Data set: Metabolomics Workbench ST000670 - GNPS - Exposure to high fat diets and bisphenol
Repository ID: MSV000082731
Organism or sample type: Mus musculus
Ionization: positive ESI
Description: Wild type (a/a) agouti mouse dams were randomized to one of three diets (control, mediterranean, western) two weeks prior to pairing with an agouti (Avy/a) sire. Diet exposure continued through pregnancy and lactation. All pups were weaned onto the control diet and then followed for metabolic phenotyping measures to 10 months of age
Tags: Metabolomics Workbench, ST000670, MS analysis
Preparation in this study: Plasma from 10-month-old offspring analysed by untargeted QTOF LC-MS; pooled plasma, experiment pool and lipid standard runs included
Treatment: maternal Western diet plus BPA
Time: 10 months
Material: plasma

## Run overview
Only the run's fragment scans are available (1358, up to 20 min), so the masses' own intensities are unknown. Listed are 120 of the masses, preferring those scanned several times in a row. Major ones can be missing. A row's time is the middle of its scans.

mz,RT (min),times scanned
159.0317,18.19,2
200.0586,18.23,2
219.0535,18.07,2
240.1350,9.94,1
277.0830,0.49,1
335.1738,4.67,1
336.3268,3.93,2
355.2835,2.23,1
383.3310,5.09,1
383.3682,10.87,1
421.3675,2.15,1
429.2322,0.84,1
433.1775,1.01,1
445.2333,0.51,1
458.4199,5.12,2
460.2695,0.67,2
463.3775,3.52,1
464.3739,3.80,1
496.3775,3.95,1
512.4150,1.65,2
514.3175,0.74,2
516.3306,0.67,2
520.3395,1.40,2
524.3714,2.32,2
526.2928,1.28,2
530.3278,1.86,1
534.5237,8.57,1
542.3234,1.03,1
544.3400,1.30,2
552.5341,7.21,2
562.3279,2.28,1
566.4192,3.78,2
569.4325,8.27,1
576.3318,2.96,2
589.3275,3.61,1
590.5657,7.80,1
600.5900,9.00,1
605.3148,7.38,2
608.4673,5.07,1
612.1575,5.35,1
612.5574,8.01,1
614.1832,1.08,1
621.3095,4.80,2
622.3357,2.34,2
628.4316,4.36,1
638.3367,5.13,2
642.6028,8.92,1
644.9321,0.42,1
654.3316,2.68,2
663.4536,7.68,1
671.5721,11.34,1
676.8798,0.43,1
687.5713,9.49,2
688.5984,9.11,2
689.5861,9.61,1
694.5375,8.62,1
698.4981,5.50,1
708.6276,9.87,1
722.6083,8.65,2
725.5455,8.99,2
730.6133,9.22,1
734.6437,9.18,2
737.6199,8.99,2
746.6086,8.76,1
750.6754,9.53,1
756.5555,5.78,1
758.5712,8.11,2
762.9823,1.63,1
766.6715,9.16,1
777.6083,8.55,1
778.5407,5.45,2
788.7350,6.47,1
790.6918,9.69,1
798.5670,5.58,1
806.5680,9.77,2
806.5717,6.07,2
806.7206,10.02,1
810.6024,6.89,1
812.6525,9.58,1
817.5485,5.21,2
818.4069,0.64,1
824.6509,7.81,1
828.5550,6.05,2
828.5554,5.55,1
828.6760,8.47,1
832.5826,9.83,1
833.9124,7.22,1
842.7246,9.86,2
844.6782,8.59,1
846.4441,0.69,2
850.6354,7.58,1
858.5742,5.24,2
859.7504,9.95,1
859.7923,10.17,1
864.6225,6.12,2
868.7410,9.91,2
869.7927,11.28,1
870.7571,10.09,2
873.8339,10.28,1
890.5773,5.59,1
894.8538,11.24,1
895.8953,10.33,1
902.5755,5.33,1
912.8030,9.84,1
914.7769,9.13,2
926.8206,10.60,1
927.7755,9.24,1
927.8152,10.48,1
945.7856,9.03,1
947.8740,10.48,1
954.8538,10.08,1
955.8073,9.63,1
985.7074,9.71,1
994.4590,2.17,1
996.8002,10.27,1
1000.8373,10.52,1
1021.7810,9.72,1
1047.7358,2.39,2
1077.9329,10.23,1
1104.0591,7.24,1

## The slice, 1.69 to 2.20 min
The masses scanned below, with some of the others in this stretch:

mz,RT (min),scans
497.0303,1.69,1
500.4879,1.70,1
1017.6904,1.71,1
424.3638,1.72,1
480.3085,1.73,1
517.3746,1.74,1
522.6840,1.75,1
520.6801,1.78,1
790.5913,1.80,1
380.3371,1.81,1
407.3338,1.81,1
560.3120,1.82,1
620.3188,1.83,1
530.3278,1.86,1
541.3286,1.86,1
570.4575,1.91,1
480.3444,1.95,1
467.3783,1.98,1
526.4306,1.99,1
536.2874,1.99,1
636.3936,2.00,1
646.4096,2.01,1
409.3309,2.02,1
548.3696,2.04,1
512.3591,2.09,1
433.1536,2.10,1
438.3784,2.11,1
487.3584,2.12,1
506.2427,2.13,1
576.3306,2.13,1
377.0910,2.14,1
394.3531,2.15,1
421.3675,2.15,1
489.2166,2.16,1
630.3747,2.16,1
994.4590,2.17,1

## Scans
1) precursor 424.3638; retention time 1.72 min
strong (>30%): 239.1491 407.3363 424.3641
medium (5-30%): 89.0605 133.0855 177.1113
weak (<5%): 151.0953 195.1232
Likely Laureth-5, CCCCCCCCCCCCOCCOCCOCCOCCOCCO or a close isomer (C22H46O6, [M+NH4]+). Estimated probability 0.78. Likely class: Organooxygen compounds.
Peak assignments:
  239.1491: C10H23O6+
  407.3363: C22H47O6+ (NH3 lost)
  424.3641: precursor

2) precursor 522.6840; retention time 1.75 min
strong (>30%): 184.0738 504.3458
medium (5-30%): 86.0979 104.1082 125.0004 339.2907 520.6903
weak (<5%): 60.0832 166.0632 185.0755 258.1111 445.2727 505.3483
Fragments with one fitting formula: 104.1082 C5H14NO+, 86.0979 C5H12N+. Possible markers: 104.1082 (choline). Formula: undetermined. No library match.

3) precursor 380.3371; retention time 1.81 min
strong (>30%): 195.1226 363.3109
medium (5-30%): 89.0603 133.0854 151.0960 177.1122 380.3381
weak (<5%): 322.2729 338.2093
Likely 3,6,9,12-Tetraoxatetracosan-1-ol, CCCCCCCCCCCCOCCOCCOCCOCCO or a close isomer (C20H42O5, [M+NH4]+). Estimated probability 0.79. Likely class: Organooxygen compounds.
Peak assignments:
  151.0960: C6H15O4+
  195.1226: C8H19O5+
  363.3109: C20H43O5+ (NH3 lost)
  380.3381: precursor

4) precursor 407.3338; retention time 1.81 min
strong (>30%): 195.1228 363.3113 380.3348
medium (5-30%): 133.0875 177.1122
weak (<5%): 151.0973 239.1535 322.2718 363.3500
[M+H]+ of C22H46O6; a weak lead is Laureth-5, CCCCCCCCCCCCOCCOCCOCCOCCOCCO or something close to it. Estimated probability 0.51. Likely class: Organooxygen compounds.
Peak assignments:
  195.1228: C8H19O5+
  363.3113: C20H43O5+ (C2H4O lost)

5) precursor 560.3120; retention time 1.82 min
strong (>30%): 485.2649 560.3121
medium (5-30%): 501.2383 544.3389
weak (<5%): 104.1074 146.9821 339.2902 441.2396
Likely the lipid LPC 18:1 (C26H52NO7P, [M+K]+). This scan alone may not settle the call. Estimated probability 0.79.
Peak assignments:
  104.1074: C5H14NO+
  339.2902: C21H39O3+
  501.2383: C23H43KO7P+ (C3H9N lost)
  560.3121: precursor

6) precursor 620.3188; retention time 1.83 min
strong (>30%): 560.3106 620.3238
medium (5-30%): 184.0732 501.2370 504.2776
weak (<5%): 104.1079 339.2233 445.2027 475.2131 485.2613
Tentative formulas, best first: C29H51NO11P+ 0.12. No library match.

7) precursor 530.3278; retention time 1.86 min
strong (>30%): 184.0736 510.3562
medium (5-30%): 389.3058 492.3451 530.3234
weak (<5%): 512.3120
Ion formula probably C27H49NO7P+.

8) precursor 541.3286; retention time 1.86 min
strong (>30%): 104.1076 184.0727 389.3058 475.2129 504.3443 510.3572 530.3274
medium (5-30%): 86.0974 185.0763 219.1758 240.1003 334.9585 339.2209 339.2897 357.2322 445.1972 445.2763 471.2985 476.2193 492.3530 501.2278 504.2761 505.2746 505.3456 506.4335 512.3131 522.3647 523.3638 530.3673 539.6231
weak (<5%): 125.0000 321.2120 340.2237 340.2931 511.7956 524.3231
Fragments with one fitting formula: 104.1076 C5H14NO+, 86.0974 C5H12N+. Possible markers: 104.1076 (choline). Formula: undetermined. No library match.

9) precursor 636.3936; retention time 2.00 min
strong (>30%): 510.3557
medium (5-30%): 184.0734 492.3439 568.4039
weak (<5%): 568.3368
Tentative formulas, best first: C38H54NO7+ 0.09; C31H58NO12+ 0.09. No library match.

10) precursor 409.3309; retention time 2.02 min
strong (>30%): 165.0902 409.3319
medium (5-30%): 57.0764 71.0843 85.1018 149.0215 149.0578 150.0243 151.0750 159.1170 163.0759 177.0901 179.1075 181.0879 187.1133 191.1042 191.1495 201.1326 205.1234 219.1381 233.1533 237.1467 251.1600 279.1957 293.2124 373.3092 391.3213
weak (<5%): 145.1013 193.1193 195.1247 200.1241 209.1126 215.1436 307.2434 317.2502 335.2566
Ion formula probably C25H45O4+. This scan alone may not settle the call. Estimated probability 0.75.
Peak assignments:
  71.0843: C5H11+
  85.1018: C6H13+
  145.1013: C11H13+
  151.0750: C9H11O2+
  159.1170: C12H15+
  163.0759: C10H11O2+
  165.0902: C10H13O2+
  177.0901: C11H13O2+
  179.1075: C11H15O2+
  187.1133: C13H15O+
  205.1234: C13H17O2+
  215.1436: C15H19O+
  219.1381: C14H19O2+
  237.1467: C14H21O3+
  279.1957: C17H27O3+
  293.2124: C18H29O3+
  307.2434: C23H31+
  335.2566: C21H35O3+ (C4H10O lost)
  373.3092: C25H41O2+ (2 H2O lost)
  391.3213: C25H43O3+ (H2O lost)
  409.3319: precursor

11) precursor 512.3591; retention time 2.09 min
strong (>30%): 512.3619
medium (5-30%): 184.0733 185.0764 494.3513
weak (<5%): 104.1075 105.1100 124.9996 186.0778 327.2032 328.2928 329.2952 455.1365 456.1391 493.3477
Mass differences fit H2O to 494.3513. Fragments with one fitting formula: 104.1075 C5H14NO+. Formula: undetermined. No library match.

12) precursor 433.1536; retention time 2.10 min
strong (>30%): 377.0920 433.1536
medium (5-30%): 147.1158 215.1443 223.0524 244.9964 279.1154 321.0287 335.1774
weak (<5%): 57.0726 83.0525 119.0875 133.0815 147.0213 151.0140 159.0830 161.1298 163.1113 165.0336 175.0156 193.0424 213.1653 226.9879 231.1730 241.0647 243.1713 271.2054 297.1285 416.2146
Mass differences fit C4H8 to 377.0920, H3PO4 to 335.1774. Tentative formulas, best first: C21H26N2O6P+ 0.09. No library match.

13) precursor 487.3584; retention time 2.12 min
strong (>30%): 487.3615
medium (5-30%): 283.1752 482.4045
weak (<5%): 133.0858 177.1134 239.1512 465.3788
Ion formula probably C25H52NaO7+.

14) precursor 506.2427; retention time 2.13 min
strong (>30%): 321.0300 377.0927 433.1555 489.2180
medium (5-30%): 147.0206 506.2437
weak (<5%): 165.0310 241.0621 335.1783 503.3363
Likely formula C23H38O7P2 ([M+NH4]+, ion C23H42NO7P2+). Estimated probability 0.81.
Peak assignments:
  147.0206: C5H8O3P+
  321.0300: C11H15O7P2+
  377.0927: C15H23O7P2+
  433.1555: C19H31O7P2+ (C4H11N lost)
  489.2180: C23H39O7P2+ (NH3 lost)
  506.2437: precursor
Candidates for C23H38O7P2 [M+NH4]+, with the chance of each:
  CC(C)(C)c1cc(C(C)(C)C)c(OP2OCC3(CO2)COP(=O)(O)OC3)c(C(C)(C)C)c1 (in silico): 18%
  other: 82%

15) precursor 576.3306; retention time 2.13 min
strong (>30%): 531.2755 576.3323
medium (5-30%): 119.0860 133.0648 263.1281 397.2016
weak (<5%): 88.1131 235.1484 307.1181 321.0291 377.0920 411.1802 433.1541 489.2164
Mass differences fit C2H7N to 531.2755. Fragments with one fitting formula: 119.0860 C9H11+, 88.1131 C5H14N+. Formula: undetermined. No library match.

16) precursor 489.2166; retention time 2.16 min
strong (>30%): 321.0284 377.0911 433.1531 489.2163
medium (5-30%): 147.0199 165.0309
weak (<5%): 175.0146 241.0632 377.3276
Comes out with scan 14, and the two masses fit one molecule, C23H38O7P2, as [M+NH4]+ there and [M+H]+ here. So this ion is probably C23H39O7P2+.
Peak assignments:
  147.0199: C5H8O3P+
  165.0309: C5H10O4P+
  321.0284: C11H15O7P2+
  377.0911: C15H23O7P2+
  433.1531: C19H31O7P2+ (C4H8 lost)
  489.2163: precursor

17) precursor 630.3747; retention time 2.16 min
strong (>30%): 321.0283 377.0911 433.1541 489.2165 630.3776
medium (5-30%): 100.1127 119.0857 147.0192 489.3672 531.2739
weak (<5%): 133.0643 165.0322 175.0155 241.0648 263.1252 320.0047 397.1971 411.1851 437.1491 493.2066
Fragments with one fitting formula: 119.0857 C9H11+, 100.1127 C6H14N+. Formula: undetermined. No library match.

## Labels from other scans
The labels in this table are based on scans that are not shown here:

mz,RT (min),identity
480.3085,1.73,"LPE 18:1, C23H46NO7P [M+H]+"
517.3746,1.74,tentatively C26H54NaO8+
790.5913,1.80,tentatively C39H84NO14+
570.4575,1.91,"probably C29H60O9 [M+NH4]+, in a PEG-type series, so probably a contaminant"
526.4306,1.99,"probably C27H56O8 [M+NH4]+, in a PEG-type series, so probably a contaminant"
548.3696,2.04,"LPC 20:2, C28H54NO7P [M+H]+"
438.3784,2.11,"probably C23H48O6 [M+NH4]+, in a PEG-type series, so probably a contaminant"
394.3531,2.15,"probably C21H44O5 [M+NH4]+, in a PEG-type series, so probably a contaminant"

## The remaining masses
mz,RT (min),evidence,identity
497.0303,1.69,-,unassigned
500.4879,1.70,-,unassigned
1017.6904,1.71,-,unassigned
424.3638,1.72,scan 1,"likely Laureth-5 or an isomer, C22H46O6 [M+NH4]+, usually a lab contaminant"
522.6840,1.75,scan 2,unassigned
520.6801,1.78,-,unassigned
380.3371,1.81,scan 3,"likely 3,6,9,12-Tetraoxatetracosan-1-ol or an isomer, C20H42O5 [M+NH4]+, usually a lab contaminant"
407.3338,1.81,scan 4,"tentatively Laureth-5 or an isomer, C22H46O6 [M+H]+, usually a lab contaminant"
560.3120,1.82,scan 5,"likely LPC 18:1, C26H52NO7P [M+K]+"
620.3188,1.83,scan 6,unassigned
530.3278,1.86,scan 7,tentatively C27H49NO7P+
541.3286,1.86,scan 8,unassigned
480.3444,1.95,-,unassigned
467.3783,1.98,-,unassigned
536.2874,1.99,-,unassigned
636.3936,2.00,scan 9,unassigned
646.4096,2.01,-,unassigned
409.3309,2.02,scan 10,tentatively C25H45O4+
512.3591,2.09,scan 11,unassigned
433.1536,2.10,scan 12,unassigned
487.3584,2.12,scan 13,tentatively C25H52NaO7+
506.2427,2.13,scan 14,probably C23H38O7P2 [M+NH4]+
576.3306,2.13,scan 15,unassigned
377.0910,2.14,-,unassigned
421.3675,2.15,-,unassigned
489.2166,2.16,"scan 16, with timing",probably [M+H]+ of the molecule that gives 506.2427 (C23H38O7P2)
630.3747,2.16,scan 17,unassigned
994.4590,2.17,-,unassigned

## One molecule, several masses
- At 2.13 min, 2 masses probably come from one molecule, C23H38O7P2: 506.2427 [M+NH4]+ and 489.2166 [M+H]+.